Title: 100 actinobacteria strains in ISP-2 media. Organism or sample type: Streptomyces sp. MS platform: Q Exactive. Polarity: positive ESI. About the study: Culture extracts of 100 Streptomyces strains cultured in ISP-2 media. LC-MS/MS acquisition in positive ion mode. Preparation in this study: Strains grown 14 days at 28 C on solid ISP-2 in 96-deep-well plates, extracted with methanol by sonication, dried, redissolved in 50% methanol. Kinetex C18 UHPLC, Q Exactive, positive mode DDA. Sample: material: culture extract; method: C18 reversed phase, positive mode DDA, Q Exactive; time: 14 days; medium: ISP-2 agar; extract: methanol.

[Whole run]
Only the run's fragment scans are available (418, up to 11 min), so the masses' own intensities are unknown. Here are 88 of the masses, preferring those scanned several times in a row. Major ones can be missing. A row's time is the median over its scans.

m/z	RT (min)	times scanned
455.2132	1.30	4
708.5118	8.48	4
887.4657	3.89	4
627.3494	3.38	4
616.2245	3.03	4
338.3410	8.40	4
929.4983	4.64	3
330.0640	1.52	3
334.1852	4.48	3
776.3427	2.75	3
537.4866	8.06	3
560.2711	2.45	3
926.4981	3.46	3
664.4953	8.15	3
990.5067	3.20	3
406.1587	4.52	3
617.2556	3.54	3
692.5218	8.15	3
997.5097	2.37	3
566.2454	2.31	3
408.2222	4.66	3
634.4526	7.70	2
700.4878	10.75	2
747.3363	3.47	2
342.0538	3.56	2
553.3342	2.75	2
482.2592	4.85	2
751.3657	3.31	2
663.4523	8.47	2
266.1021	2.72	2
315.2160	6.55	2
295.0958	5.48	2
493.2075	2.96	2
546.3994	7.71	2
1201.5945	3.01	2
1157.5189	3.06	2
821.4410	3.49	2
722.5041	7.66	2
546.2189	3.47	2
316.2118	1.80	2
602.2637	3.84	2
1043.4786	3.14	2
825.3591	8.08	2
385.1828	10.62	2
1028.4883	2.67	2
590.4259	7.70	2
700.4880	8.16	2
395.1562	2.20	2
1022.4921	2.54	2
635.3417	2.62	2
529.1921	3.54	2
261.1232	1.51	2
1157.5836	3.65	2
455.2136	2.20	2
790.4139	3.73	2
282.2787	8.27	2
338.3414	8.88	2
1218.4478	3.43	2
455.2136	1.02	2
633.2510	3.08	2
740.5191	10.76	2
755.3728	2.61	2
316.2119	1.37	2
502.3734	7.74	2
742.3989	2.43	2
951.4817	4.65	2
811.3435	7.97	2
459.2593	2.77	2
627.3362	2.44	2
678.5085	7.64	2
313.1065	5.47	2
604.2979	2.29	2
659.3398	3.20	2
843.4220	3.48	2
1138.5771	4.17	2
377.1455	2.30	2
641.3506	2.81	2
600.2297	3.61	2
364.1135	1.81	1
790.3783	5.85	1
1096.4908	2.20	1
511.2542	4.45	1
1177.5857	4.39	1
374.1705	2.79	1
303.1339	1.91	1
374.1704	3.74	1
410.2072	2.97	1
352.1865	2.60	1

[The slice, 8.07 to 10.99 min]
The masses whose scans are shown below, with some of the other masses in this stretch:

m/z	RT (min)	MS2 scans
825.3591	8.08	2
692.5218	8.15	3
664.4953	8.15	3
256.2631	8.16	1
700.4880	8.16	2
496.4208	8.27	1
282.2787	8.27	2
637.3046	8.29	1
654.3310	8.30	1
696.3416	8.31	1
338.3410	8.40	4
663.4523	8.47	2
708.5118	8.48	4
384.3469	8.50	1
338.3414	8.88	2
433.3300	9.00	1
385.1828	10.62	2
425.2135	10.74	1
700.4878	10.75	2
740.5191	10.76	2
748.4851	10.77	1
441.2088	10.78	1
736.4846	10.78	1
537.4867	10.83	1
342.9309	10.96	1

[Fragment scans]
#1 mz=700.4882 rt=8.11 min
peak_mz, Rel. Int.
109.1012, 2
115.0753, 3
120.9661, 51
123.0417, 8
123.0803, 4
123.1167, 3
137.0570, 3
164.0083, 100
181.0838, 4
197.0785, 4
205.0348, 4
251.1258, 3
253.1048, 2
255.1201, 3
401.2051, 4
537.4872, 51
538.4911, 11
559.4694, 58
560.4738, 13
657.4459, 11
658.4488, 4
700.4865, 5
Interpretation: Likely formula C36H72NO8P ([M+Na]+, ion C36H72NNaO8P+). (p = 0.97). Likely class: Glycerophospholipids.
Annotated peaks:
  123.0417 C5H8NaO2+
  164.0083 C2H8NNaO4P+
  401.2051 C18H35NaO6P+
  559.4694 C34H64NaO4+
  657.4459 C34H67NaO8P+ (loss of C2H5N)
  700.4865 C36H72NNaO8P+ (precursor)

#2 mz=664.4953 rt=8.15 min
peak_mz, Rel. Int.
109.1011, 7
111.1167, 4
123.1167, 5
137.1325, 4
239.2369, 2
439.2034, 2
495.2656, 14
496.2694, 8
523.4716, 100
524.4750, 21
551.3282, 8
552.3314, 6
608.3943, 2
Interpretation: The ion is C35H71NO8P+. (p = 0.96). Likely class: Glycerophospholipids. This scan alone may not settle the call.
Annotated peaks:
  109.1011 C8H13+
  111.1167 C8H15+
  123.1167 C9H15+
  523.4716 C33H63O4+

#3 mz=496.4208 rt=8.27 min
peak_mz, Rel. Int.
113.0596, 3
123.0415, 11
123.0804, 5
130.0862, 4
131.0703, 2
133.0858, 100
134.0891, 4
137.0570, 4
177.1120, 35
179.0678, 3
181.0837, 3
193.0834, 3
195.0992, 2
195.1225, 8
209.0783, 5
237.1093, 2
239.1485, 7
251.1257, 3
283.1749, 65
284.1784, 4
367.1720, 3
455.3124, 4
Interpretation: Likely formula C26H54O7 ([M+NH4]+, ion C26H58NO7+). (p = 0.92). Likely class: Organooxygen compounds.
Annotated peaks:
  123.0804 C8H11O+
  195.1225 C8H19O5+
  239.1485 C10H23O6+
  283.1749 C12H27O7+
Possible structures for C26H54O7 [M+NH4]+ (probability):
  0.43 3,6,9,12,15,18-Hexaoxadotriacontan-1-ol, CCCCCCCCCCCCCCOCCOCCOCCOCCOCCOCCO
  0.07 CCCCCCCCCCCCC(C)OCCOCCOCCOCCOCCOCCO (in silico)
  0.50 something else

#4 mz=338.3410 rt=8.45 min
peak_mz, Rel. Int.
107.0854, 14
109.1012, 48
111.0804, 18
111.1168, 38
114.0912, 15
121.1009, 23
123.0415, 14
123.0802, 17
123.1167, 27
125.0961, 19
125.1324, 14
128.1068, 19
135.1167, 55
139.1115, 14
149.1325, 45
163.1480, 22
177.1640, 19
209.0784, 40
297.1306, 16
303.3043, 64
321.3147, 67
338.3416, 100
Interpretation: Level 3: C22H43NO | [M+H]+ | FA 22:1 amide or isomer. Class: fatty acid amide.
Annotated peaks:
  109.1012 C8H13+
  111.1168 C8H15+
  114.0912 C6H12NO+
  121.1009 C9H13+
  123.1167 C9H15+
  125.1324 C9H17+
  128.1068 C7H14NO+
  135.1167 C10H15+
  139.1115 C9H15O+
  149.1325 C11H17+
  163.1480 C12H19+
  177.1640 C13H21+
  303.3043 C22H39+ (loss of H2O + NH3)
  321.3147 C22H41O+ (loss of NH3)
  338.3416 C22H44NO+ (precursor)

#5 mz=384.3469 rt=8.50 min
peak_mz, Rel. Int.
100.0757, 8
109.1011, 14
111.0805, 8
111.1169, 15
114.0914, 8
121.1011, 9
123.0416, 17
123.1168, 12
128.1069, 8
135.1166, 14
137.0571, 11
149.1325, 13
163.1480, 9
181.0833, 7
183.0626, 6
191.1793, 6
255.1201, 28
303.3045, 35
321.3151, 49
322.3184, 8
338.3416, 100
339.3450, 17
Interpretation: Likely formula C23H45NO3 ([M+H]+, ion C23H46NO3+). (p = 0.98).
Annotated peaks:
  100.0757 C5H10NO+
  109.1011 C8H13+
  111.0805 C7H11O+
  111.1169 C8H15+
  114.0914 C6H12NO+
  121.1011 C9H13+
  123.1168 C9H15+
  128.1069 C7H14NO+
  135.1166 C10H15+
  149.1325 C11H17+
  163.1480 C12H19+
  191.1793 C14H23+
  303.3045 C22H39+
  321.3151 C22H41O+ (loss of CH5NO2)
  338.3416 C22H44NO+ (loss of CH2O2)

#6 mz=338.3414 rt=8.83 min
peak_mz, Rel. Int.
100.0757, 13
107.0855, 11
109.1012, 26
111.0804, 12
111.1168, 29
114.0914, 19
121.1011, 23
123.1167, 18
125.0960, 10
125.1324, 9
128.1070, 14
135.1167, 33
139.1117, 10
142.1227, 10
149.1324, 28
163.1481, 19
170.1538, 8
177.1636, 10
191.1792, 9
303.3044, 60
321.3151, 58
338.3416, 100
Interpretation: Lipid FA 22:1 amide (C22H43NO, [M+H]+), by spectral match. Belongs to fatty acid amide.
Annotated peaks:
  109.1012 C8H13+
  111.1168 C8H15+
  114.0914 C6H12NO+
  121.1011 C9H13+
  123.1167 C9H15+
  125.1324 C9H17+
  128.1070 C7H14NO+
  135.1167 C10H15+
  139.1117 C9H15O+
  142.1227 C8H16NO+
  149.1324 C11H17+
  163.1481 C12H19+
  170.1538 C10H20NO+
  177.1636 C13H21+
  303.3044 C22H39+ (loss of H2O + NH3)
  321.3151 C22H41O+ (loss of NH3)
  338.3416 C22H44NO+ (precursor)

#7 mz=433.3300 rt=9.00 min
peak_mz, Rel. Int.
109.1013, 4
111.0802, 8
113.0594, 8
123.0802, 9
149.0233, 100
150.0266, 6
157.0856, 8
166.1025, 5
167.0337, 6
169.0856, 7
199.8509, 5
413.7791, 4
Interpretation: Tentative composition C27H45O4+. (p = 0.87).
Annotated peaks:
  111.0802 C7H11O+
  113.0594 C6H9O2+
  123.0802 C8H11O+
  149.0233 C8H5O3+
  157.0856 C8H13O3+
  167.0337 C8H7O4+
  169.0856 C9H13O3+

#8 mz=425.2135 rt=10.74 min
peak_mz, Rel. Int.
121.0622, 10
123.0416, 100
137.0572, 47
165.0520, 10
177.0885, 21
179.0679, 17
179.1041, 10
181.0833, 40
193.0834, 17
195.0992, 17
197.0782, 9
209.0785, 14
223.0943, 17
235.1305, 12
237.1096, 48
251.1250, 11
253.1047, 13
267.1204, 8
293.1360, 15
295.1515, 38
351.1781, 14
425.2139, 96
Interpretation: Likely formula C20H34O8 ([M+Na]+, ion C20H34NaO8+). (p = 0.91).
Annotated peaks:
  121.0622 C6H10NaO+
  123.0416 C5H8NaO2+
  137.0572 C6H10NaO2+
  165.0520 C7H10NaO3+
  177.0885 C9H14NaO2+
  179.0679 C8H12NaO3+
  179.1041 C9H16NaO2+
  181.0833 C8H14NaO3+
  193.0834 C9H14NaO3+
  195.0992 C9H16NaO3+
  197.0782 C8H14NaO4+
  209.0785 C9H14NaO4+
  223.0943 C10H16NaO4+
  235.1305 C12H20NaO3+
  237.1096 C11H18NaO4+
  251.1250 C12H20NaO4+
  253.1047 C11H18NaO5+
  267.1204 C12H20NaO5+
  293.1360 C14H22NaO5+
  295.1515 C14H24NaO5+
  351.1781 C17H28NaO6+ (loss of C3H6O2)
  425.2139 C20H34NaO8+ (precursor)

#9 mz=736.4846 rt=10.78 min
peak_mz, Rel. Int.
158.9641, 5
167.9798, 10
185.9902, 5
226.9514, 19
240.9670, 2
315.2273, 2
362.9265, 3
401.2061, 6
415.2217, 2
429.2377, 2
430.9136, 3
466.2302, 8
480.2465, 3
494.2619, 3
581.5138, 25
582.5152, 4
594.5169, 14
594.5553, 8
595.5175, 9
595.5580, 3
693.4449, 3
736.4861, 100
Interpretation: Formula: undetermined. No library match.

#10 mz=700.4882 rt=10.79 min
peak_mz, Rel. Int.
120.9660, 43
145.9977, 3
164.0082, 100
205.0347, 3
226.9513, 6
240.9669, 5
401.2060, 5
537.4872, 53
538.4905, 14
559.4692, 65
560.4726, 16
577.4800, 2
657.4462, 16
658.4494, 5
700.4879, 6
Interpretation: Likely formula C36H72NO8P ([M+Na]+, ion C36H72NNaO8P+). (p = 0.98). Likely class: Glycerophospholipids.
Annotated peaks:
  164.0082 C2H8NNaO4P+
  401.2060 C18H35NaO6P+
  559.4692 C34H64NaO4+
  657.4462 C34H67NaO8P+ (loss of C2H5N)
  700.4879 C36H72NNaO8P+ (precursor)

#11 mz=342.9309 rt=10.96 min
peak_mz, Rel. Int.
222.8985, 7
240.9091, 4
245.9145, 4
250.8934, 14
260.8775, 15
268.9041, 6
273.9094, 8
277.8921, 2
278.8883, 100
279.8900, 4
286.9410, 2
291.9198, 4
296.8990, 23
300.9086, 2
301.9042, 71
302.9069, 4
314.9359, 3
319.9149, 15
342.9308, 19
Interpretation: Reads as inorganic or metal-containing ion. (p = 0.80)

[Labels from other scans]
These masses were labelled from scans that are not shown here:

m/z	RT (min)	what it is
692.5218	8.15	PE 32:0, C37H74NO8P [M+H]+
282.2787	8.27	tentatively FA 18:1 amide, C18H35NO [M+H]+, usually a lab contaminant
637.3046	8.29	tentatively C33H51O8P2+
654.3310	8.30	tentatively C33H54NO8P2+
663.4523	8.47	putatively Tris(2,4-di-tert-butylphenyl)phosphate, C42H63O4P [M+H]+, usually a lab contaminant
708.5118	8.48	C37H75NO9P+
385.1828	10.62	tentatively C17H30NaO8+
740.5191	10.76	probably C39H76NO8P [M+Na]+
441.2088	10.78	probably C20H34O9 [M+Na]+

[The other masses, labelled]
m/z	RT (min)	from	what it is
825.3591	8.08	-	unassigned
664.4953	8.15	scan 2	probably C35H71NO8P+
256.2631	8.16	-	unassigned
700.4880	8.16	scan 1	probably C36H72NO8P [M+Na]+
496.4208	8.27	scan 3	probably C26H54O7 [M+NH4]+
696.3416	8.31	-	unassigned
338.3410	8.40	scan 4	tentatively FA 22:1 amide or an isomer, C22H43NO [M+H]+, usually a lab contaminant
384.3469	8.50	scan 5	probably C23H45NO3 [M+H]+
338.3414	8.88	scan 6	putatively FA 22:1 amide, C22H43NO [M+H]+, usually a lab contaminant
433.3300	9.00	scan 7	tentatively C27H45O4+
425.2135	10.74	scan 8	probably C20H34O8 [M+Na]+
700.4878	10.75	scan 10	probably C36H72NO8P [M+Na]+
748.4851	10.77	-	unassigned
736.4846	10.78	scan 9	unassigned
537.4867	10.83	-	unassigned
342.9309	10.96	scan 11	probably an inorganic or metal-containing ion